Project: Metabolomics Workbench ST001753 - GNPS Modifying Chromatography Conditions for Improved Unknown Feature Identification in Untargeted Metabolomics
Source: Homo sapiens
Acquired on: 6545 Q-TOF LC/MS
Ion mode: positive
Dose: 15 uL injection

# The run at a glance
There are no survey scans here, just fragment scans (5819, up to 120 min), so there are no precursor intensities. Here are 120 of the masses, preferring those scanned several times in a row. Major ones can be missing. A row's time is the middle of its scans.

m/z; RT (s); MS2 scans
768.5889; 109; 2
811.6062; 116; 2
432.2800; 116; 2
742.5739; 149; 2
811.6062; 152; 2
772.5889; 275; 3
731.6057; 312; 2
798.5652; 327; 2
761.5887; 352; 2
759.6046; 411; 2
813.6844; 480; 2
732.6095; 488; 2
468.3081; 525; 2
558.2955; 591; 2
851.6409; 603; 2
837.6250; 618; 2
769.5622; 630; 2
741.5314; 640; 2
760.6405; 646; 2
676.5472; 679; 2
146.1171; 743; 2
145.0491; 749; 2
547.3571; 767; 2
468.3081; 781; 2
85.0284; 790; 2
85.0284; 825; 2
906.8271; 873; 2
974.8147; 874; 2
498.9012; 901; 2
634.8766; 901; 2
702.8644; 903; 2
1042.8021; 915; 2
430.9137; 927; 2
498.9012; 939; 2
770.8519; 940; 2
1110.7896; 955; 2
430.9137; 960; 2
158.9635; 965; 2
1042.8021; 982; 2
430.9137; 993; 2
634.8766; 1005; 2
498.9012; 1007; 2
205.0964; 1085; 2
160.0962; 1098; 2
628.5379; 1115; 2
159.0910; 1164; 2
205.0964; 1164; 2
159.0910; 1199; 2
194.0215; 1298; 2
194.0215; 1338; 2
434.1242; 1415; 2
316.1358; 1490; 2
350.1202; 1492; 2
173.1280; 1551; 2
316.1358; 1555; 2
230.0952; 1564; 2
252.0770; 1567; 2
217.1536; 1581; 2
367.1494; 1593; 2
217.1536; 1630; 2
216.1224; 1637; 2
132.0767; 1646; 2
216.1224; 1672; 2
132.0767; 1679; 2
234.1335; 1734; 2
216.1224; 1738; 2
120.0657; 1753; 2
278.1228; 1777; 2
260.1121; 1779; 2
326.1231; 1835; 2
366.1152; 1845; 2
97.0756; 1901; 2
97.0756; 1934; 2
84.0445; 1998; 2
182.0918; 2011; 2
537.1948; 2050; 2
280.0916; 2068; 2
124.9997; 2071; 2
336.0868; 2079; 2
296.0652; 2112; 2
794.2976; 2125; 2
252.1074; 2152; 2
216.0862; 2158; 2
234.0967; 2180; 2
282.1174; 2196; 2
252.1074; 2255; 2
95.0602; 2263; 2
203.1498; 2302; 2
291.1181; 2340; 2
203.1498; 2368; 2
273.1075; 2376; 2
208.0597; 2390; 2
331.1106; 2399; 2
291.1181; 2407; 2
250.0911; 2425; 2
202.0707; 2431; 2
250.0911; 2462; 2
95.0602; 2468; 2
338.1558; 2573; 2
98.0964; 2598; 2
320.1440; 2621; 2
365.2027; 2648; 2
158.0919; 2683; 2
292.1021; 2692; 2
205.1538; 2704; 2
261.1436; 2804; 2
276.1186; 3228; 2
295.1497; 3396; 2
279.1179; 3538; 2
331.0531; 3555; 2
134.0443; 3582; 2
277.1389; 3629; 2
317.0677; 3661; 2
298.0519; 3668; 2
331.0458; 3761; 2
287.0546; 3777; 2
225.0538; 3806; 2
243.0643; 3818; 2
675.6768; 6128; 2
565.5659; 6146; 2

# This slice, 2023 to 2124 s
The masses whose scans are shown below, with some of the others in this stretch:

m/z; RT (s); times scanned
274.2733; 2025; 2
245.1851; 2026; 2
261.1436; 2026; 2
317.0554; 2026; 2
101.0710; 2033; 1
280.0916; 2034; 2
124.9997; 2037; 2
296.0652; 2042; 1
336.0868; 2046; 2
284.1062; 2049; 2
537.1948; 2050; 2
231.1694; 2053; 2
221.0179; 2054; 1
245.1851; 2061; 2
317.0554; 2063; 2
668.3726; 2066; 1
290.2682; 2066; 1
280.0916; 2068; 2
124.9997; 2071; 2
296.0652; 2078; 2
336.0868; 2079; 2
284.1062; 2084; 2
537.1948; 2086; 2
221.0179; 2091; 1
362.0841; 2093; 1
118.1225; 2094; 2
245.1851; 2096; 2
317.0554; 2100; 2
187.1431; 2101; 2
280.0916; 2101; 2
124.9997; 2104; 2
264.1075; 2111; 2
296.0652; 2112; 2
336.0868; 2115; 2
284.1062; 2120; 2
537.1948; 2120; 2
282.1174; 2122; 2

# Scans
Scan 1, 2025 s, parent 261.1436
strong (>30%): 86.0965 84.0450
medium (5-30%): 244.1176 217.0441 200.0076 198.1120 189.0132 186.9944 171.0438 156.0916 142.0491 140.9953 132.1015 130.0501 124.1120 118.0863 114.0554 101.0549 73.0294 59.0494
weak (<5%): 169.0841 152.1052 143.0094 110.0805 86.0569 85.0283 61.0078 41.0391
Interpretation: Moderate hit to gamma-Glutamylleucine, CC(C)CC(NC(=O)CCC(N)C(=O)O)C(=O)O; C11H20N2O5 as [M+H]+. The formula is firmer than the structure.
Peak assignments: 84.0450 C4H6NO+ loss of C7H15NO4 | 86.0965 C5H12N+ loss of C6H9NO5 | 130.0501 C5H8NO3+ loss of C6H13NO2 | 132.1015 C6H14NO2+ loss of C5H7NO3 | 142.0491 C6H8NO3+ loss of C5H13NO2 | 198.1120 C10H16NO3+ loss of CH5NO2 | 244.1176 C11H18NO5+ loss of NH3

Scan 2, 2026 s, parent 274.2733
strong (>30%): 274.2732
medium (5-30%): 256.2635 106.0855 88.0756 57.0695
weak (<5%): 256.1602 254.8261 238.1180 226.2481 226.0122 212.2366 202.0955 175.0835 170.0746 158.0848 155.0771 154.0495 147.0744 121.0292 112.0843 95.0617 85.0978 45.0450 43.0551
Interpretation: Tentatively Lauryldiethanolamine, CCCCCCCCCCCCN(CCO)CCO or a related isomer (C16H35NO2, [M+H]+). (p = 0.69). Likely class: Organonitrogen compounds.
Structure candidates, most likely first: Lauryldiethanolamine, CCCCCCCCCCCCN(CCO)CCO as [M+H]+, p=0.39 | Palmitic acid, CCCCCCCCCCCCCCCC(=O)O as [M+NH4]+, p=0.06 | something else, p=0.55
Peak assignments: 57.0695 C4H9+ | 88.0756 C4H10NO+ loss of C12H26O | 106.0855 C4H12NO2+ loss of C12H24 | 212.2366 C14H30N+ loss of C2H6O2 | 256.2635 C16H34NO+ loss of H2O | 274.2732 precursor

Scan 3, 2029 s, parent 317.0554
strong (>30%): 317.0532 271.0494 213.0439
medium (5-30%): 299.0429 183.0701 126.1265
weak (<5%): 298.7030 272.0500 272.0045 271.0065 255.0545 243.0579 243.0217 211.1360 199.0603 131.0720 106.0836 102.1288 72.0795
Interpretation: Tentative formulas, best first: C10H13N4O6S+, score 0.16. Neutral losses: CH2O2 to 271.0494.

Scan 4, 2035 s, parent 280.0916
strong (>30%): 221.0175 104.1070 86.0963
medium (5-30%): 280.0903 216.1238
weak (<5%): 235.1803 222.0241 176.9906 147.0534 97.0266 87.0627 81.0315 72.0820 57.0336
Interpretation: [M+Na]+ of C8H20NO6P: Glycero-3-phosphocholine, C[N+](C)(C)CCOP(=O)([O-])OCC(O)CO. (p = 0.98).
Structure candidates for C8H20NO6P [M+Na]+, most likely first: Glycero-3-phosphocholine, C[N+](C)(C)CCOP(=O)([O-])OCC(O)CO, p=0.98 | something else, p=0.02
Peak assignments: 57.0336 C3H5O+ | 86.0963 C5H12N+ loss of C3H8NaO6P | 104.1070 C5H14NO+ choline | 221.0175 C5H11NaO6P+ loss of C3H9N | 280.0903 precursor

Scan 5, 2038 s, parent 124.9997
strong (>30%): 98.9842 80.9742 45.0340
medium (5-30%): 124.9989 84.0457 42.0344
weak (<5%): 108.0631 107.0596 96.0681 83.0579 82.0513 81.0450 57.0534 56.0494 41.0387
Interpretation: Likely formula C2H5O4P ([M+H]+, ion C2H6O4P+). (p = 0.74).
Structure candidates, most likely first: O=P1(O)OCCO1 as [M+H]+, p=0.39 | 2-Hydroxyethyl phosphate, O=P(O)(O)OCCO as [M+H-H2O]+, p=0.08 | something else, p=0.53
Peak assignments: 45.0340 C2H5O+ loss of HPO3 | 80.9742 H2O3P+ loss of C2H4O | 98.9842 H4O4P+ loss of C2H2 | 124.9989 precursor

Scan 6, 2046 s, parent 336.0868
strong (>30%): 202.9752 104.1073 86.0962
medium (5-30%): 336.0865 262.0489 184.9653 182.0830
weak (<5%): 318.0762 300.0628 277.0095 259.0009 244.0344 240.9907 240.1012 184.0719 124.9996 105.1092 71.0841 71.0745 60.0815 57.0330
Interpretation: Fragments with one fitting formula: 104.1073 C5H14NO+, 86.0962 C5H12N+.

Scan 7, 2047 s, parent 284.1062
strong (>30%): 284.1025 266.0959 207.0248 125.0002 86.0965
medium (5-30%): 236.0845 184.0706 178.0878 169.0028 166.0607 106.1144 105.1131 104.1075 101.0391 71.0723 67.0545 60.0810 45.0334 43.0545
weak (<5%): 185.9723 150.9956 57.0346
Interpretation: Neutral losses: H2O to 266.0959. Fragments with one fitting formula: 105.1131 C3H13N4+, 104.1075 C5H14NO+, 101.0391 C8H5+, 86.0965 C5H12N+, 67.0545 C5H7+, 60.0810 C3H10N+, 45.0334 C2H5O+, 43.0545 C3H7+.

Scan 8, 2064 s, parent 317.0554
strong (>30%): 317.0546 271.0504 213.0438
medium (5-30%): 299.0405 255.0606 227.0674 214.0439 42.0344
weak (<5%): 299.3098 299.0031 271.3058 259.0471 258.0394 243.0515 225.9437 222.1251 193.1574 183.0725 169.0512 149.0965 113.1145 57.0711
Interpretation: Tentative formulas, best first: C10H13N4O6S+, score 0.16. Neutral losses: CH2O2 to 271.0504. Fragments with one fitting formula: 42.0344 C2H4N+.

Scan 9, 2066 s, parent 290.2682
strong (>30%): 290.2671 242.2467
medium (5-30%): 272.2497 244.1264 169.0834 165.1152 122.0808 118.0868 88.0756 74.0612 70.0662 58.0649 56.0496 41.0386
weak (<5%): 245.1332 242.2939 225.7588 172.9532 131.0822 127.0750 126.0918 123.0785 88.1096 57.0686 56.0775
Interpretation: Likely formula C16H35NO3 ([M+H]+, ion C16H36NO3+). (p = 0.76). Likely class: Organonitrogen compounds.
Structure candidates for C16H35NO3 [M+H]+, most likely first: N,N-bis(2-hydroxyethyl)dodecan-1-amine oxide, CCCCCCCCCCCC[N+]([O-])(CCO)CCO, p=0.38 | something else, p=0.62
Peak assignments: 41.0386 C3H5+ | 56.0496 C3H6N+ | 58.0649 C3H8N+ | 88.0756 C4H10NO+ | 118.0868 C5H12NO2+ loss of C11H24O | 122.0808 C4H12NO3+ loss of C12H24 | 126.0918 C7H12NO+ | 242.2467 C15H32NO+ loss of CH4O2 | 290.2671 precursor

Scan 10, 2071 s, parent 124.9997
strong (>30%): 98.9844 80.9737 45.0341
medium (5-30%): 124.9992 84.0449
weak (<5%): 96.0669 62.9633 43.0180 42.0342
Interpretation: Likely formula C2H5O4P ([M+H]+, ion C2H6O4P+). (p = 0.74).
Structure candidates, most likely first: O=P1(O)OCCO1 as [M+H]+, p=0.39 | 2-Hydroxyethyl phosphate, O=P(O)(O)OCCO as [M+H-H2O]+, p=0.08 | something else, p=0.53
Peak assignments: 45.0341 C2H5O+ loss of HPO3 | 80.9737 H2O3P+ loss of C2H4O | 98.9844 H4O4P+ loss of C2H2 | 124.9992 precursor

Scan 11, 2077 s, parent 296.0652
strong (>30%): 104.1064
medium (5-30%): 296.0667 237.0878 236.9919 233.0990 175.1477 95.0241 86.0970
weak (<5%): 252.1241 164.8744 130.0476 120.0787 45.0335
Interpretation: [M+K]+ of C8H20NO6P, probably Glycero-3-phosphocholine, C[N+](C)(C)CCOP(=O)([O-])OCC(O)CO. (p = 0.83). Likely class: Glycerophospholipids.
Structure candidates for C8H20NO6P [M+K]+, most likely first: Glycero-3-phosphocholine, C[N+](C)(C)CCOP(=O)([O-])OCC(O)CO, p=0.83 | something else, p=0.17
Peak assignments: 45.0335 C2H5O+ | 86.0970 C5H12N+ | 104.1064 C5H14NO+ choline | 236.9919 C5H11KO6P+ loss of C3H9N | 296.0667 precursor

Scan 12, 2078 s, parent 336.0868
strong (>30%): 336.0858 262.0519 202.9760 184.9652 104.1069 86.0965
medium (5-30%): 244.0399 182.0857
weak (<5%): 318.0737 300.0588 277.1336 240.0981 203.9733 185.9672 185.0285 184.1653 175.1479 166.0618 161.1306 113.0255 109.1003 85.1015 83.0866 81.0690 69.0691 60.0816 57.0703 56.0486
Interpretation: Fragments with one fitting formula: 104.1069 C5H14NO+, 86.0965 C5H12N+.

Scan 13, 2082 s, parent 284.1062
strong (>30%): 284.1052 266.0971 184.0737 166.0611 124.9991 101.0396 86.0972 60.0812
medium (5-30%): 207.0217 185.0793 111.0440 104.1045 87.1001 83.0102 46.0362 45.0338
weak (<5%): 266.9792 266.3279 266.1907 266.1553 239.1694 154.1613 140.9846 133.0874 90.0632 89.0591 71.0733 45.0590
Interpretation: Tentative formulas, best first: C12H18N3O3S+, score 0.85. The first would be C12H17N3O3S as [M+H]+. Under C12H18N3O3S+: assigned ions: 266.0971 C12H16N3O2S+, 207.0217 C9H7N2O2S+, 166.0611 C7H8N3O2+, 124.9991 C4HN2O3+, 111.0440 C6H7O2+, 101.0396 C8H5+, 86.0972 C5H12N+, 60.0812 C3H10N+, 45.0338 C2H5O+. Neutral losses: H2O to 266.0971.

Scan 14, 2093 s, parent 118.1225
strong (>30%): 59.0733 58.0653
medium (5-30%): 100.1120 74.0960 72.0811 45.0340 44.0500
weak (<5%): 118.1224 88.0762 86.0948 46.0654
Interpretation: [M+H]+ of C6H15NO, probably N,N-Diethylethanolamine, CCN(CC)CCO. (p = 0.80).
Structure candidates for C6H15NO [M+H]+, most likely first: N,N-Diethylethanolamine, CCN(CC)CCO, p=0.80 | something else, p=0.20
Peak assignments: 44.0500 C2H6N+ loss of C4H10O | 45.0340 C2H5O+ loss of C4H11N | 46.0654 C2H8N+ loss of C4H8O | 58.0653 C3H8N+ loss of C3H8O | 72.0811 C4H10N+ loss of C2H6O | 74.0960 C4H12N+ loss of C2H4O | 100.1120 C6H14N+ loss of H2O | 118.1224 precursor

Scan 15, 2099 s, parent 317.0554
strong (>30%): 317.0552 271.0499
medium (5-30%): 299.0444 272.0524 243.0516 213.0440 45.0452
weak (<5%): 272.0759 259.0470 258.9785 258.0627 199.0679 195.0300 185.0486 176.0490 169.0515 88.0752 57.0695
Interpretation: Neutral losses: H2O to 299.0444, CH2O2 to 271.0499.

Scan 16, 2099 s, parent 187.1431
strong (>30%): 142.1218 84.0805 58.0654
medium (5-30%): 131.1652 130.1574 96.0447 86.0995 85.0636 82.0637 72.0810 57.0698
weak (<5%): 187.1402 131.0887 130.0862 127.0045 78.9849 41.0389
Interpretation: Composition C9H19N2O2+; not identified further. (p = 1.00).
Peak assignments: 57.0698 C4H9+ loss of C5H10N2O2 | 58.0654 C3H8N+ loss of C6H11NO2 | 72.0810 C4H10N+ loss of C5H9NO2 | 84.0805 C5H10N+ loss of C4H9NO2 | 96.0447 C5H6NO+ | 142.1218 C8H16NO+ loss of CH3NO

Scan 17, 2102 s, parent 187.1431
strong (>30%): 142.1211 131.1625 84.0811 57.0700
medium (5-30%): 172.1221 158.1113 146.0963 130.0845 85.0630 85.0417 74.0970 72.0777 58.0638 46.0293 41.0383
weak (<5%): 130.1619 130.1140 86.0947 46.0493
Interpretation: Ion formula probably C9H19N2O2+. This spectrum alone may not be enough to confirm it. (p = 0.71).
Peak assignments: 41.0383 C3H5+ loss of C6H14N2O2 | 46.0293 CH4NO+ loss of C8H15NO | 57.0700 C4H9+ loss of C5H10N2O2 | 74.0970 C4H12N+ loss of C5H7NO2 | 84.0811 C5H10N+ loss of C4H9NO2

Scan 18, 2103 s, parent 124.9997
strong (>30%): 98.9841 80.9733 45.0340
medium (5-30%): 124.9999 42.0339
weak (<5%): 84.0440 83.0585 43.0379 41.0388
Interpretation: Likely formula C2H5O4P ([M+H]+, ion C2H6O4P+). (p = 0.74).
Structure candidates, most likely first: O=P1(O)OCCO1 as [M+H]+, p=0.39 | 2-Hydroxyethyl phosphate, O=P(O)(O)OCCO as [M+H-H2O]+, p=0.08 | something else, p=0.53
Peak assignments: 45.0340 C2H5O+ loss of HPO3 | 80.9733 H2O3P+ loss of C2H4O | 98.9841 H4O4P+ loss of C2H2 | 124.9999 precursor

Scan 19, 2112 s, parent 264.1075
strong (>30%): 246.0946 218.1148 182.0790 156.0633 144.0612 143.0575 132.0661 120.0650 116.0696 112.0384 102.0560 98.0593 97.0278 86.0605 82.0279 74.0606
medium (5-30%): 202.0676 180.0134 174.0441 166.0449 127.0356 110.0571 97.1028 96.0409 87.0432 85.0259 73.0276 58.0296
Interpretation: Composition C10H18NO7+; not identified further. (p = 0.91).
Structure candidates for C10H19NO8 [M+H-H2O]+, most likely first: CC(O)C(NCC1(O)OCC(O)C(O)C1O)C(=O)O, p=0.06 | CC(O)C(NC1(CO)OC(CO)C(O)C1O)C(=O)O, p=0.05 | something else, p=0.89
Peak assignments: 58.0296 C2H4NO+ | 73.0276 C3H5O2+ loss of C7H13NO5 | 74.0606 C3H8NO+ loss of C7H10O6 | 82.0279 C4H4NO+ loss of C6H14O6 | 86.0605 C4H8NO+ loss of C6H10O6 | 87.0432 C4H7O2+ loss of C6H11NO5 | 97.0278 C5H5O2+ loss of C5H13NO5 | 98.0593 C5H8NO+ loss of C5H10O6 | 102.0560 C4H8NO2+ loss of C6H10O5 | 112.0384 C5H6NO2+ loss of C5H12O5 | 116.0696 C5H10NO2+ loss of C5H8O5 | 120.0650 C4H10NO3+ loss of C6H8O4 | 132.0661 C5H10NO3+ loss of C5H8O4 | 180.0134 C4H6NO7+ loss of C6H12

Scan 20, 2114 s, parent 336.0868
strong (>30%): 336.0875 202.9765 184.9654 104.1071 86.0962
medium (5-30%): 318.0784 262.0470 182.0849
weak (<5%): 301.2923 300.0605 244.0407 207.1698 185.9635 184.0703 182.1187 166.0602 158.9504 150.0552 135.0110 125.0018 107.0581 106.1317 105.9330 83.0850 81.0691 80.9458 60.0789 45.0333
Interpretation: Fragments with one fitting formula: 104.1071 C5H14NO+, 86.0962 C5H12N+.

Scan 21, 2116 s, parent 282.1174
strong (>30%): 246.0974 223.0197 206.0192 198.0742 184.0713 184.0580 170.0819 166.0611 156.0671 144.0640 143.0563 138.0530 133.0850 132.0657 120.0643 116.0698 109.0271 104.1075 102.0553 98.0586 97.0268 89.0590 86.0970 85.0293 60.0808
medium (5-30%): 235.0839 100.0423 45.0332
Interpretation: Neutral losses: 2 H2O to 246.0974, C6H10O5 to 120.0643, C6H12O6 to 102.0553. Fragments with one fitting formula: 132.0657 C5H10NO3+, 120.0643 C4H10NO3+, 116.0698 C5H10NO2+, 104.1075 C5H14NO+, 102.0553 C4H8NO2+, 89.0590 C4H9O2+, 86.0970 C5H12N+, 85.0293 C4H5O2+, 60.0808 C3H10N+, 45.0332 C2H5O+.

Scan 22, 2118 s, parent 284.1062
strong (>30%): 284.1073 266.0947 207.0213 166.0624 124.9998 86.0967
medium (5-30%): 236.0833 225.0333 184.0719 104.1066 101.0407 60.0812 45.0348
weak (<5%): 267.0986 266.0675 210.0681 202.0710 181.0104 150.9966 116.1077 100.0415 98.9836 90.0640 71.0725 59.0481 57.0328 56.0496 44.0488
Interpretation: Neutral losses: H2O to 266.0947. Fragments with one fitting formula: 104.1066 C5H14NO+, 86.0967 C5H12N+, 60.0812 C3H10N+.

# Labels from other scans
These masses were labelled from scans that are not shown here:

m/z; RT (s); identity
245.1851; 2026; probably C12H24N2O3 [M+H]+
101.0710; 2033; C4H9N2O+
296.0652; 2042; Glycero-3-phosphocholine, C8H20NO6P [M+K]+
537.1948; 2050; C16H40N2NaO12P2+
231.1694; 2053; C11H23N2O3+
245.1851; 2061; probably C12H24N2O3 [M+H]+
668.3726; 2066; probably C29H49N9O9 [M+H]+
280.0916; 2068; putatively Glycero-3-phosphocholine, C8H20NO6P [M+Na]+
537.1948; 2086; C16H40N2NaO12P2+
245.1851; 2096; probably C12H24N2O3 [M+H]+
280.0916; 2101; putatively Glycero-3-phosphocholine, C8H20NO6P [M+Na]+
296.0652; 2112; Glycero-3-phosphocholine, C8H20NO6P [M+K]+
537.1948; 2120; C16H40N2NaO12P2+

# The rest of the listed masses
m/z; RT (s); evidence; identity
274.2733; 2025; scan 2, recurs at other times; tentatively Lauryldiethanolamine or an isomer, C16H35NO2 [M+H]+, usually a lab contaminant (perhaps background, or a peak's tail)
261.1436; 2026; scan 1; tentatively gamma-Glutamylleucine or an isomer, C11H20N2O5 [M+H]+
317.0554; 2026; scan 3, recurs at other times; unknown (perhaps background, or a peak's tail)
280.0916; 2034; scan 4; Glycero-3-phosphocholine, C8H20NO6P [M+Na]+
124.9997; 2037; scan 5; probably C2H5O4P [M+H]+
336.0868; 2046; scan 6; unknown
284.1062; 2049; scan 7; unknown
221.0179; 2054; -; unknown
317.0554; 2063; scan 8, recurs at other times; unknown (perhaps background, or a peak's tail)
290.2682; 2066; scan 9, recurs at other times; probably C16H35NO3 [M+H]+ (perhaps background, or a peak's tail)
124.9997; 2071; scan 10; probably C2H5O4P [M+H]+
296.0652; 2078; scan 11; likely Glycero-3-phosphocholine, C8H20NO6P [M+K]+
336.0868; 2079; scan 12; unknown
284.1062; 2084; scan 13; unknown
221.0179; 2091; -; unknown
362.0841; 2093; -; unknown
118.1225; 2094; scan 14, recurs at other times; likely N,N-Diethylethanolamine, C6H15NO [M+H]+, usually a lab contaminant (perhaps background, or a peak's tail)
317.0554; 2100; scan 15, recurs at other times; unknown (perhaps background, or a peak's tail)
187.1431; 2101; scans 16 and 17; C9H19N2O2+
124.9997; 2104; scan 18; probably C2H5O4P [M+H]+
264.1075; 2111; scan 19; C10H18NO7+
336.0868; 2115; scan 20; unknown
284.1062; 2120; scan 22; unknown
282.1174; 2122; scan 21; unknown